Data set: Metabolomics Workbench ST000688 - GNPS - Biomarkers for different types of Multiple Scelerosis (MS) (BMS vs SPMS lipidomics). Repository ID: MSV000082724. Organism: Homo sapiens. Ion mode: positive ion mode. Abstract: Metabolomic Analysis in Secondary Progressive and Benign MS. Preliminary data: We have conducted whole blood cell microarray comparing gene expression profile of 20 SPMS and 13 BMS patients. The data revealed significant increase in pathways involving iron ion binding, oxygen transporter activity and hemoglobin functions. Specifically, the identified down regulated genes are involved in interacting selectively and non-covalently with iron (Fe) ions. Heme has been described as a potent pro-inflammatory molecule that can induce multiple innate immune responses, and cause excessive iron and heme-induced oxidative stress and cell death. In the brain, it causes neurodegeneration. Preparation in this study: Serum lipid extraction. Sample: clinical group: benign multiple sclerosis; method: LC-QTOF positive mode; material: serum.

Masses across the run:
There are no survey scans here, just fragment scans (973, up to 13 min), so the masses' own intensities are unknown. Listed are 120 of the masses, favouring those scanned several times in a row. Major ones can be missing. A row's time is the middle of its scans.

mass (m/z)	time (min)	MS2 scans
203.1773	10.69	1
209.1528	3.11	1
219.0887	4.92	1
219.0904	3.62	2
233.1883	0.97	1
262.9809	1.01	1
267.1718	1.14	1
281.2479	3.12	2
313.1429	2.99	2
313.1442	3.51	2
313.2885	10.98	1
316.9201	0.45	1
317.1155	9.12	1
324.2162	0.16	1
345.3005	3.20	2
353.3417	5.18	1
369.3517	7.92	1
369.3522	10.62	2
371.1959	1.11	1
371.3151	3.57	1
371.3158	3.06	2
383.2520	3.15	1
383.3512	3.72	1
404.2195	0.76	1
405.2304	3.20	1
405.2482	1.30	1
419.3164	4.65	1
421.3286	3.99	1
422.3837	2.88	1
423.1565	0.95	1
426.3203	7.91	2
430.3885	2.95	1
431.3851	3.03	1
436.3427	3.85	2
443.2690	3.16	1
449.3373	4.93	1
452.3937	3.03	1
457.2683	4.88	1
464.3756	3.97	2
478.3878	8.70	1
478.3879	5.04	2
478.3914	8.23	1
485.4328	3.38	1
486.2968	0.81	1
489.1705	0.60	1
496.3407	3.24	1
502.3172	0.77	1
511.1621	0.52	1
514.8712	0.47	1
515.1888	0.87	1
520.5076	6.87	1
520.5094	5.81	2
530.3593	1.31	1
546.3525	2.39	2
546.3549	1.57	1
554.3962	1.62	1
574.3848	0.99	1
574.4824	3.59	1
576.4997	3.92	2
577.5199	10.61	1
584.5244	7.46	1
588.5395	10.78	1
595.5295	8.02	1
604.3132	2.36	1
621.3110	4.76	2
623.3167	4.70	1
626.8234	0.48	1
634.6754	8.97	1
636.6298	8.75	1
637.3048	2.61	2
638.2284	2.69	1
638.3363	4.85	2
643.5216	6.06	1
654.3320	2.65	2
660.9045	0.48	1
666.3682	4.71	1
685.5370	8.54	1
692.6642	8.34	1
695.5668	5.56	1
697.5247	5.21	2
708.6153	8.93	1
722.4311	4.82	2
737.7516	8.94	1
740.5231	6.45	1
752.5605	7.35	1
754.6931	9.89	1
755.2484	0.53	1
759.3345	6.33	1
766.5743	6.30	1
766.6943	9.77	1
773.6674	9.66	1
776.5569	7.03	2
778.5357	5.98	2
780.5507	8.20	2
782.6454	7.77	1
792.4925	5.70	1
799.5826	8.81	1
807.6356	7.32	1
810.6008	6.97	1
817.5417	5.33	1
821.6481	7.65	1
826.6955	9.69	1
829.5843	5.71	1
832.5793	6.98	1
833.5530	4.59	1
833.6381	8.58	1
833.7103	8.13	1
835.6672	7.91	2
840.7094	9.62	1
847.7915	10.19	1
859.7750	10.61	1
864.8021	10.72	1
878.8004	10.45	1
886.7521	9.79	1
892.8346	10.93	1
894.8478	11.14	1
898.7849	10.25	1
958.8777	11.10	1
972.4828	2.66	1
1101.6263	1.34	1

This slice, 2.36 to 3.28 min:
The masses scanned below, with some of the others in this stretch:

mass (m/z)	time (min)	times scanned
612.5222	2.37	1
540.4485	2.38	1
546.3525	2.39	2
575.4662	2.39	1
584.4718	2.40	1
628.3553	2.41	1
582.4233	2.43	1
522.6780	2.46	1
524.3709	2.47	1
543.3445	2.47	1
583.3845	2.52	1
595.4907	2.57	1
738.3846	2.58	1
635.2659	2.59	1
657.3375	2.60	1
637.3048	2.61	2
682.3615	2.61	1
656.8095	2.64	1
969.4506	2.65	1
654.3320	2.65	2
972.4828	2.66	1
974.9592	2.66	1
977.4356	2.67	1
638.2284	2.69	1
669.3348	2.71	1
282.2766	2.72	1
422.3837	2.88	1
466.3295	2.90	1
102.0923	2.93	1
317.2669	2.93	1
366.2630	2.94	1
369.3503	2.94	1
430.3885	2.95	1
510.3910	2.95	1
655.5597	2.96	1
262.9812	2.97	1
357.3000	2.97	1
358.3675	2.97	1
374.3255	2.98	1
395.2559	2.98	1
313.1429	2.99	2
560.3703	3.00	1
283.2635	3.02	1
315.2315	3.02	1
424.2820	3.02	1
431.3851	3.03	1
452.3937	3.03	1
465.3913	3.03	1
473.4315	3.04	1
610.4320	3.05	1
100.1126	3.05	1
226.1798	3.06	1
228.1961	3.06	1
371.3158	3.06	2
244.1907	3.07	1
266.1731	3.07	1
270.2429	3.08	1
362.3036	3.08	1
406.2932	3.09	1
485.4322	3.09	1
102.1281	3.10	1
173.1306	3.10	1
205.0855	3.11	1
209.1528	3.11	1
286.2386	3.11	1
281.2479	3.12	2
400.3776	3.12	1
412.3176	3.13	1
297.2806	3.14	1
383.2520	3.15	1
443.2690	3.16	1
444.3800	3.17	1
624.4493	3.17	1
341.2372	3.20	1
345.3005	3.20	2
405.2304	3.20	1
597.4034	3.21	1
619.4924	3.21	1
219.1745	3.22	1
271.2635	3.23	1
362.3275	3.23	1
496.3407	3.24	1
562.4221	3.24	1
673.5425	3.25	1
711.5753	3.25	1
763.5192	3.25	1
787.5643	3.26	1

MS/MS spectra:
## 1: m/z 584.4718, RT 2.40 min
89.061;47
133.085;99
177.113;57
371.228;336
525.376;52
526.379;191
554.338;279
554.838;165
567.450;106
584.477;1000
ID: C30H66NO9+; most likely C30H62O9 as [M+NH4]+. No structure assigned.
Assigned peaks: m/z 89.061 C4H9O2+; m/z 133.085 C6H13O3+; m/z 177.113 C8H17O4+; m/z 371.228 C16H35O9+; m/z 567.450 C30H63O9+ (loss of NH3); m/z 584.477 precursor
Ranked candidates for C30H62O9 [M+NH4]+: CCCCCCCCCCCCCCOCCOCCOCCOCCOCCOCCOCCOCCO, p=0.40; something else, p=0.60

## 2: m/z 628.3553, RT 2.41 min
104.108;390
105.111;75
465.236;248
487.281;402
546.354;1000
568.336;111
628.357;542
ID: Neutral losses: C2H4O2 to 568.336. Small ions: 104.108 C5H14NO+.

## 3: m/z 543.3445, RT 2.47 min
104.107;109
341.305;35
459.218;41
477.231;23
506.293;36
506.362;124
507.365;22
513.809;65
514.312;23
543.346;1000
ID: Small ions: 104.107 C5H14NO+.

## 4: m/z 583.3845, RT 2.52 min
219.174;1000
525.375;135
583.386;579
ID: Ion formula probably C33H51N4O5+.
Assigned peaks: m/z 219.174 C15H23O+; m/z 525.375 C31H49N4O3+ (loss of C2H2O2); m/z 583.386 precursor
Ranked candidates for C33H47N3O5 [M+NH4]+: CC(C)(C)c1cc(Cn2c(=O)[nH]c(=O)n(Cc3cc(C(C)(C)C)c(O)c(C(C)(C)C)c3)c2=O)cc(C(C)(C)C)c1O, p=0.46; something else, p=0.54

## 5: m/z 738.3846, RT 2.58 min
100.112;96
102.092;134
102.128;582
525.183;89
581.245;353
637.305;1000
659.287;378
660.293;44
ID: Small ions: 102.128 C6H16N+, 100.112 C6H14N+.

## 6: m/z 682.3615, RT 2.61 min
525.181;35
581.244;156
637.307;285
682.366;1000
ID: Neutral losses: C2H7N to 637.307. Formula candidates: C31H56NO15+ 0.13.

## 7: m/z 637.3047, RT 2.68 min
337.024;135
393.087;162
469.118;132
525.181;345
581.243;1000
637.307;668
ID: Ion formula probably C33H51O8P2+. Another ion of the same compound would help confirm this.
Assigned peaks: m/z 393.087 C15H23O8P2+; m/z 469.118 C21H27O8P2+; m/z 525.181 C25H35O8P2+; m/z 581.243 C29H43O8P2+ (loss of C4H8); m/z 637.307 precursor

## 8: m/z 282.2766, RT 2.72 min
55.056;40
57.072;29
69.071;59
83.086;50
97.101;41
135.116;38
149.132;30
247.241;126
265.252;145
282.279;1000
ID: A weak lead: FA 18:1 amide, C18H35NO, [M+H]+.
Assigned peaks: m/z 69.071 C5H9+; m/z 83.086 C6H11+; m/z 97.101 C7H13+; m/z 135.116 C10H15+; m/z 149.132 C11H17+; m/z 247.241 C18H31+ (loss of H2O + NH3); m/z 265.252 C18H33O+ (loss of NH3); m/z 282.279 precursor

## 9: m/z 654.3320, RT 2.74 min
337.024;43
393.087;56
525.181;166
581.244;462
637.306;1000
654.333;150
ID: Tentatively CC(C)(C)c1ccc(OP2(=O)OCC3(CO2)COP(=O)(Oc2ccc(C(C)(C)C)cc2C(C)(C)C)OC3)c(C(C)(C)C)c1 (C33H50O8P2, [M+NH4]+).
Assigned peaks: m/z 393.087 C15H23O8P2+; m/z 525.181 C25H35O8P2+; m/z 581.244 C29H43O8P2+ (loss of C4H11N); m/z 637.306 C33H51O8P2+ (loss of NH3); m/z 654.333 precursor
Ranked candidates for C33H50O8P2 [M+NH4]+: CC(C)(C)c1ccc(OP2(=O)OCC3(CO2)COP(=O)(Oc2ccc(C(C)(C)C)cc2C(C)(C)C)OC3)c(C(C)(C)C)c1, p=0.63; something else, p=0.37

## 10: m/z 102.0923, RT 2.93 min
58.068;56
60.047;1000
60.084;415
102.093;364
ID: Ion formula probably C5H12NO+.

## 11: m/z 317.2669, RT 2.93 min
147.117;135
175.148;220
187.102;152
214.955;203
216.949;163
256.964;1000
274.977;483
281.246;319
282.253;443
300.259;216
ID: Ion formula probably C18H37O4+. This scan alone may not settle the call.

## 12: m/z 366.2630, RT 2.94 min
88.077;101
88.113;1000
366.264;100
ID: Ion formula probably C21H36NO4+. This scan alone may not settle the call.
Assigned peaks: m/z 88.077 C4H10NO+; m/z 88.113 C5H14N+; m/z 366.264 precursor

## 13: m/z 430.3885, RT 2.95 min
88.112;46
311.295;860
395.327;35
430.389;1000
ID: Formula candidates: C25H52NO4+ 0.63. If C25H52NO4+: peaks explained: 311.295 C20H39O2+, 88.112 C5H14N+.

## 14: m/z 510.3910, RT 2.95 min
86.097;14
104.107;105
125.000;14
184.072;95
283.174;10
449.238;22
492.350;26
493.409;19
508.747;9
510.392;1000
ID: A weak lead: LPC O-18:0, C26H56NO6P, [M+H]+.
Assigned peaks: m/z 86.097 C5H12N+; m/z 104.107 C5H14NO+; m/z 125.000 C2H6O4P+; m/z 184.072 C5H15NO4P+; m/z 510.392 precursor

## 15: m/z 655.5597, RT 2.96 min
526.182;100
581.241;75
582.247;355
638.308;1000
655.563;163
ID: Ion formula probably C38H75N2O6+. Another ion of the same compound would help confirm this. Some main peaks are unassigned, so the spectrum may be mixed.

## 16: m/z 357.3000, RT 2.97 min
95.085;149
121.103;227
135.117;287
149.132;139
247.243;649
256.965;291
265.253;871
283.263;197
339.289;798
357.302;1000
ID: MG 18:1, C21H40O4, [M+H]+ (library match). Double-bond position and branching are not determined. (monoacylglycerol).
Assigned peaks: m/z 95.085 C7H11+; m/z 135.117 C10H15+; m/z 149.132 C11H17+; m/z 247.243 C18H31+; m/z 265.253 C18H33O+ (loss of C3H8O3); m/z 283.263 C18H35O2+ (loss of C3H6O2); m/z 339.289 C21H39O3+ (loss of H2O); m/z 357.302 precursor

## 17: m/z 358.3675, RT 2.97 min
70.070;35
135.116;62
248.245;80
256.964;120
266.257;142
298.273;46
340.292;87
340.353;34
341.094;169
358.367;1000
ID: Ion formula probably C22H48NO2+. This spectrum alone may not be enough to confirm it.

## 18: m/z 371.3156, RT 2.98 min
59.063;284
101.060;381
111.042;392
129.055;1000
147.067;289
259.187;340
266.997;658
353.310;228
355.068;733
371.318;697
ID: C22H43O4+; most likely C22H42O4 as [M+H]+. No structure assigned.

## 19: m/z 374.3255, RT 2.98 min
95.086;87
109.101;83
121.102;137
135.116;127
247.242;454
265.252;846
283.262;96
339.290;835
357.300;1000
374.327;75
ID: Elutes with scan 16, and the two masses fit one molecule, C21H40O4, as [M+H]+ there and [M+NH4]+ here. Likely the lipid MG 18:1 (C21H40O4, [M+NH4]+).
Assigned peaks: m/z 95.086 C7H11+; m/z 109.101 C8H13+; m/z 121.102 C9H13+; m/z 135.116 C10H15+; m/z 247.242 C18H31+; m/z 265.252 C18H33O+; m/z 283.262 C18H35O2+ (loss of C3H9NO2); m/z 339.290 C21H39O3+ (loss of H2O + NH3); m/z 357.300 C21H41O4+ (loss of NH3); m/z 374.327 precursor

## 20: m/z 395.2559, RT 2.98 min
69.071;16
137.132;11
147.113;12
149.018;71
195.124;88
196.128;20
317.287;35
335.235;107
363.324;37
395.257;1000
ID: Comes out with scan 16, and together they fit one molecule, C21H40O4, as [M+H]+ there and [M+K]+ here. So this ion is probably C21H40KO4+.

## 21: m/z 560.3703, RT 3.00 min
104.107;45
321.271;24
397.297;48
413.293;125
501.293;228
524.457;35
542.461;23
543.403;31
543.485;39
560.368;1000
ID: C27H56NNaO7P+; most likely C27H56NO7P as [M+Na]+. No structure assigned. Likely class: Glycerophospholipids. This scan alone may not settle the call.
Assigned peaks: m/z 104.107 C5H14NO+; m/z 501.293 C24H47NaO7P+ (loss of C3H9N); m/z 560.368 precursor

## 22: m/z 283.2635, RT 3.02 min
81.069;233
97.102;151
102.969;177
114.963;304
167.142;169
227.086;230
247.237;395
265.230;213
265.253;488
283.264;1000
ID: Ion formula C18H35O2+; adduct and structure open. This scan alone may not settle the call.

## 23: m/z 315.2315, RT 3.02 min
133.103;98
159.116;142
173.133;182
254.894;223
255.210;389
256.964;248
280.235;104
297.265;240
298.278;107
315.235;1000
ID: C21H31O2+; most likely C21H30O2 as [M+H]+. No structure assigned.

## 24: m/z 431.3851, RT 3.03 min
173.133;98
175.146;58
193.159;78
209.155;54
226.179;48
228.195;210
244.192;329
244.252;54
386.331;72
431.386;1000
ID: Ion formula probably C29H51O2+. This scan alone may not settle the call.

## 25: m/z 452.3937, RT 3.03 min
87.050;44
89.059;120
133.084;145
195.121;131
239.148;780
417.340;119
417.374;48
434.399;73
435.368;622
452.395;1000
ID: Tentatively CCCCCCCCCCCCCCOCCOCCOCCOCCOCCO or a related isomer (C24H50O6, [M+NH4]+). Likely class: Organooxygen compounds.
Assigned peaks: m/z 195.121 C8H19O5+; m/z 239.148 C10H23O6+; m/z 435.368 C24H51O6+ (loss of NH3); m/z 452.395 precursor
Ranked candidates for C24H50O6 [M+NH4]+: CCCCCCCCCCCCCCOCCOCCOCCOCCOCCO, p=0.43; CCCCCCCCCCCCC(C)OCCOCCOCCOCCOCCO (in silico), p=0.05; something else, p=0.52

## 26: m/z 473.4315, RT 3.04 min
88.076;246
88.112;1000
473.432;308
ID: Formula candidates: C27H57N2O4+ 0.75. If C27H57N2O4+: fragment formulas: 88.112 C5H14N+, 88.076 C4H10NO+.

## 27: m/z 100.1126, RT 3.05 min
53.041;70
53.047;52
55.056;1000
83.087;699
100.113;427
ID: Ion formula C6H14N+; adduct and structure open.

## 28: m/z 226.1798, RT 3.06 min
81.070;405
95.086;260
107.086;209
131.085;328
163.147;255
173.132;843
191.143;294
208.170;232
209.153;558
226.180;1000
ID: Ion formula C13H24NO2+; adduct and structure open.
Assigned peaks: m/z 81.070 C6H9+; m/z 95.086 C7H11+; m/z 107.086 C8H11+; m/z 131.085 C10H11+; m/z 163.147 C12H19+ (loss of CH5NO2); m/z 173.132 C13H17+ (loss of 2 H2O + NH3); m/z 191.143 C13H19O+ (loss of H2O + NH3); m/z 208.170 C13H22NO+ (loss of H2O); m/z 209.153 C13H21O2+ (loss of NH3); m/z 226.180 precursor

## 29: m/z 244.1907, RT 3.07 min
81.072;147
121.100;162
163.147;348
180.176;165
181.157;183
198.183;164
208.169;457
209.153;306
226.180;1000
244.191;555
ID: Ion formula C13H26NO3+; adduct and structure open. Likely class: Fatty Acyls.
Assigned peaks: m/z 121.100 C9H13+; m/z 163.147 C12H19+; m/z 180.176 C12H22N+ (loss of CH2O2 + H2O); m/z 181.157 C12H21O+ (loss of CH5NO2); m/z 208.169 C13H22NO+ (loss of 2 H2O); m/z 209.153 C13H21O2+ (loss of H2O + NH3); m/z 226.180 C13H24NO2+ (loss of H2O); m/z 244.191 precursor

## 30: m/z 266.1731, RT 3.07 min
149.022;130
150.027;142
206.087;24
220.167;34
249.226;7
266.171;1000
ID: C13H25NNaO3+; most likely C13H25NO3 as [M+Na]+. No structure assigned. Likely class: Fatty Acyls. Another ion of the same compound would help confirm this.
Assigned peaks: m/z 220.167 C12H23NNaO+ (loss of CH2O2); m/z 266.171 precursor

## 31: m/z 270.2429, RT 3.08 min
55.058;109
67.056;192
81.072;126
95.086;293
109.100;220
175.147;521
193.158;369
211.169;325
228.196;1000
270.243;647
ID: Ion formula C16H32NO2+; adduct and structure open.
Assigned peaks: m/z 95.086 C7H11+; m/z 109.100 C8H13+; m/z 175.147 C13H19+; m/z 193.158 C13H21O+; m/z 211.169 C13H23O2+ (loss of C3H9N); m/z 228.196 C13H26NO2+ (loss of C3H6); m/z 270.243 precursor

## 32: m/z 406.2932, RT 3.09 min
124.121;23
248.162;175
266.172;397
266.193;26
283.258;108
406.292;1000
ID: Ion formula probably C22H41NNaO4+.
Assigned peaks: m/z 248.162 C13H23NNaO2+; m/z 266.172 C13H25NNaO3+; m/z 406.292 precursor

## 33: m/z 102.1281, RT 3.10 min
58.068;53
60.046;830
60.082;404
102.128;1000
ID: Ion formula probably C6H16N+.

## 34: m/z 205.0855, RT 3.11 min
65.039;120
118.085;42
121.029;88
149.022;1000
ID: Ion formula C12H13O3+; adduct and structure open. Likely class: Benzene and substituted derivatives.
Assigned peaks: m/z 65.039 C5H5+; m/z 121.029 C7H5O2+ (loss of C5H8O); m/z 149.022 C8H5O3+ (loss of C4H8)

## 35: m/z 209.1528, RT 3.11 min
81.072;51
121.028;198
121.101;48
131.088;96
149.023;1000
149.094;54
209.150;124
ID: Ion formula probably C13H21O2+. Another ion of the same compound would help confirm this. Some main peaks are unassigned, so the spectrum may be mixed.

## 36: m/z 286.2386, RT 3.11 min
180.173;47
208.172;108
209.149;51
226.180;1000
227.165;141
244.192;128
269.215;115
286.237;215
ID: C16H32NO3+; most likely C16H31NO3 as [M+H]+. No structure assigned. Likely class: Fatty Acyls.
Assigned peaks: m/z 180.173 C12H22N+; m/z 226.180 C13H24NO2+ (loss of C3H8O); m/z 227.165 C13H23O3+ (loss of C3H9N); m/z 244.192 C13H26NO3+ (loss of C3H6); m/z 286.237 precursor

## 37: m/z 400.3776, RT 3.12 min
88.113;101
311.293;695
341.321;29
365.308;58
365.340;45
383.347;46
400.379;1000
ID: C24H50NO3+; most likely C24H50NO3 as [M]+. No structure assigned. This scan alone may not settle the call.
Assigned peaks: m/z 88.113 C5H14N+; m/z 311.293 C20H39O2+ (loss of C4H11NO); m/z 365.340 C24H45O2+ (loss of H2O + NH3); m/z 400.379 precursor
Ranked candidates for C24H50NO3 [M]+: 2-hydroxyethyl-dimethyl-(2-octadecanoyloxyethyl)azanium, CCCCCCCCCCCCCCCCCC(=O)OCC[N+](C)(C)CCO, p=0.44; something else, p=0.56

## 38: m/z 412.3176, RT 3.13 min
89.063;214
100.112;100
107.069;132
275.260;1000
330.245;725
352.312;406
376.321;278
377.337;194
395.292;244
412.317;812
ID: Neutral losses: NH3 to 395.292. Formula candidates: C22H42N3O4+ 0.77; C27H42NO2+ 0.22. If right, neutral C22H41N3O4, [M+H]+. If C22H42N3O4+: fragments: 395.292 C22H39N2O4+, 330.245 C21H32NO2+, 275.260 C16H35O3+, 107.069 C4H11O3+, 100.112 C6H14N+.

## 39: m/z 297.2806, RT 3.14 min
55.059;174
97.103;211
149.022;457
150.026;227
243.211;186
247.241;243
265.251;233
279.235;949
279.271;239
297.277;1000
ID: Ion formula probably C19H37O2+.

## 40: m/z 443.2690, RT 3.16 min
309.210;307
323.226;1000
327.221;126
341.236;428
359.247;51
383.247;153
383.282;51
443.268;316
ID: Neutral losses: C2H4O2 to 383.247. Formula candidates: C29H35N2O2+ 0.49.

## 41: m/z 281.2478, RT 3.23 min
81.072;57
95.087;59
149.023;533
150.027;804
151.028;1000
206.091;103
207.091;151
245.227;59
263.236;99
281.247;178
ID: Ion formula probably C18H33O2+. Another ion of the same compound would help confirm this. Some main peaks are unassigned, so the spectrum may be mixed.

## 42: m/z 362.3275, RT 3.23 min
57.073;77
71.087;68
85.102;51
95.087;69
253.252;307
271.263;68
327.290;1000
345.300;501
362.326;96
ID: Likely the lipid MG 17:0 (C20H40O4, [M+NH4]+).
Assigned peaks: m/z 85.102 C6H13+; m/z 95.087 C7H11+; m/z 253.252 C17H33O+; m/z 271.263 C17H35O2+ (loss of C3H9NO2); m/z 327.290 C20H39O3+ (loss of H2O + NH3); m/z 345.300 C20H41O4+ (loss of NH3); m/z 362.326 precursor

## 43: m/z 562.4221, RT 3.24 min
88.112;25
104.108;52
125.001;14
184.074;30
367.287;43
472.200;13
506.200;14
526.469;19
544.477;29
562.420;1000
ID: A weak lead: LPC O-22:2, C30H60NO6P, [M+H]+.

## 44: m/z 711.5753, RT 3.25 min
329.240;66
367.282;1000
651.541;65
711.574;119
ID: Elutes with scan 42, and the two masses fit one molecule, C20H40O4, as [M+NH4]+ there and [2M+Na]+ here. Likely the lipid MG 17:0 (C20H40O4, [2M+Na]+). Another ion of the same compound would help confirm this.

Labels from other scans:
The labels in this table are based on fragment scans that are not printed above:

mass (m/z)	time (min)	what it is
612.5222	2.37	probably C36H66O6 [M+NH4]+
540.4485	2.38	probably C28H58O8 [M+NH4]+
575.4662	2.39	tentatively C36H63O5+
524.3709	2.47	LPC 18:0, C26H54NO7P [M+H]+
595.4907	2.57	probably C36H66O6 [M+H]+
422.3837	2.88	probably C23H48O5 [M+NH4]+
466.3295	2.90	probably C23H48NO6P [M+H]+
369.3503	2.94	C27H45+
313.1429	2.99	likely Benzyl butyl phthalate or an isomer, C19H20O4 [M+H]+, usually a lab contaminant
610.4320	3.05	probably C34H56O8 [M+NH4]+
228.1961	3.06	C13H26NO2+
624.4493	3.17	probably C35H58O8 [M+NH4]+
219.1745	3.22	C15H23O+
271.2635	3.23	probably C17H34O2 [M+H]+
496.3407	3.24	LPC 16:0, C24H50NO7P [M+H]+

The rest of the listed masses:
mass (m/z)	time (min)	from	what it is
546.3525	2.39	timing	probably [M+Na]+ of the molecule that gives 524.3709 (LPC 18:0)
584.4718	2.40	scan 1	probably C30H62O9 [M+NH4]+
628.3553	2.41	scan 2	not assigned
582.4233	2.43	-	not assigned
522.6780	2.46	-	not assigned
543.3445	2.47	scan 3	not assigned
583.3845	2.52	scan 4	tentatively C33H51N4O5+
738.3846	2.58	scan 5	not assigned
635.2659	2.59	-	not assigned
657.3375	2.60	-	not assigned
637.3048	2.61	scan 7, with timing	probably [M+H]+ of the molecule that gives 654.3320 (C33H50O8P2), usually a lab contaminant
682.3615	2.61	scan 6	not assigned
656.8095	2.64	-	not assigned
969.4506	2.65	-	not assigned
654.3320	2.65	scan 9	tentatively CC(C)(C)c1ccc(OP2(=O)OCC3(CO2)COP(=O)(Oc2ccc(C(C)(C)C)cc2C(C)(C)C)OC3)c(C(C)(C)C)c1, C33H50O8P2 [M+NH4]+, usually a lab contaminant
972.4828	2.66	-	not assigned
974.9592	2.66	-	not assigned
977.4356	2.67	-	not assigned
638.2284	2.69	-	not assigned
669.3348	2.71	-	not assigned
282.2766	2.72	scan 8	tentatively FA 18:1 amide, C18H35NO [M+H]+, usually a lab contaminant
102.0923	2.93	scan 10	tentatively C5H12NO+
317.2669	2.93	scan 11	tentatively C18H37O4+
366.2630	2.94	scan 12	tentatively C21H36NO4+
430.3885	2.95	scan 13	not assigned
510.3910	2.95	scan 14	tentatively LPC O-18:0, C26H56NO6P [M+H]+
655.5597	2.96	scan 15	tentatively C38H75N2O6+ (the spectrum may be mixed)
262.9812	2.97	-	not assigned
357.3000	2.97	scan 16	putatively MG 18:1, C21H40O4 [M+H]+
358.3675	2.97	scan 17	tentatively C22H48NO2+
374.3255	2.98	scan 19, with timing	probably [M+NH4]+ of the molecule that gives 357.3000 (putatively MG 18:1)
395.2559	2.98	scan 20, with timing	probably [M+K]+ of the molecule that gives 357.3000 (putatively MG 18:1)
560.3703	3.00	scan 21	probably C27H56NO7P [M+Na]+
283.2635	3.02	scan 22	probably C18H35O2+
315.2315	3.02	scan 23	probably C21H30O2 [M+H]+
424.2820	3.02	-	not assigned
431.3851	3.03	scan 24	tentatively C29H51O2+
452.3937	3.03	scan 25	tentatively CCCCCCCCCCCCCCOCCOCCOCCOCCOCCO or an isomer, C24H50O6 [M+NH4]+, usually a lab contaminant
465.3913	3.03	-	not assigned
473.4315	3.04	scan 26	not assigned
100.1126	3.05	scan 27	probably C6H14N+
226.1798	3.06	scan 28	C13H24NO2+
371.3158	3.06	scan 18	probably C22H42O4 [M+H]+
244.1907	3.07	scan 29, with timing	probably [M+H]+ of the molecule that gives 266.1731 (C13H25NO3)
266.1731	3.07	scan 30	probably C13H25NO3 [M+Na]+
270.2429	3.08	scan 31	C16H32NO2+
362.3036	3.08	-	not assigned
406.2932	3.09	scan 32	tentatively C22H41NNaO4+
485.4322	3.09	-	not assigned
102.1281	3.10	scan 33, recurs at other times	tentatively C6H16N+ (perhaps background, or a peak's tail)
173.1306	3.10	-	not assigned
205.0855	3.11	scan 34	C12H13O3+
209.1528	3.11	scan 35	tentatively C13H21O2+ (the spectrum may be mixed)
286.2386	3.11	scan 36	probably C16H31NO3 [M+H]+
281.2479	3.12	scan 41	tentatively C18H33O2+ (the spectrum may be mixed)
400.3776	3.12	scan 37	probably C24H50NO3 [M]+
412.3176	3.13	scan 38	not assigned
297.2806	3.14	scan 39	tentatively C19H37O2+
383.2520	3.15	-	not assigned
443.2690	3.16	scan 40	not assigned
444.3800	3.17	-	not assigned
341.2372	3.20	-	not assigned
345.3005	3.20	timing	probably [M+H]+ of the molecule that gives 362.3275 (likely MG 17:0)
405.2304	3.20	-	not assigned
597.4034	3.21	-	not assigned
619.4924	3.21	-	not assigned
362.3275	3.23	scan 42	likely MG 17:0, C20H40O4 [M+NH4]+
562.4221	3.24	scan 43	tentatively LPC O-22:2, C30H60NO6P [M+H]+
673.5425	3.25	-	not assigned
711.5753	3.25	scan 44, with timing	probably [2M+Na]+ of the molecule that gives 362.3275 (likely MG 17:0)
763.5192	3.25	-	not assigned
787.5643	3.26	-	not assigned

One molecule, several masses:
- At 2.47 min, 2 masses probably come from one molecule, LPC 18:0 (C26H54NO7P): 524.3709 [M+H]+ and 546.3525 [M+Na]+.
- At 2.65 min, 2 masses probably come from one molecule, tentatively CC(C)(C)c1ccc(OP2(=O)OCC3(CO2)COP(=O)(Oc2ccc(C(C)(C)C)cc2C(C)(C)C)OC3)c(C(C)(C)C)c1 (C33H50O8P2), usually a lab contaminant: 654.3320 [M+NH4]+ and 637.3048 [M+H]+.
- At 2.97 min, 3 masses probably come from one molecule, putatively MG 18:1 (C21H40O4): 357.3000 [M+H]+, 374.3255 [M+NH4]+ and 395.2559 [M+K]+.
- At 3.07 min, 2 masses probably come from one molecule, C13H25NO3: 266.1731 [M+Na]+ and 244.1907 [M+H]+.
- At 3.23 min, 3 masses probably come from one molecule, likely MG 17:0 (C20H40O4): 362.3275 [M+NH4]+, 345.3005 [M+H]+ and 711.5753 [2M+Na]+.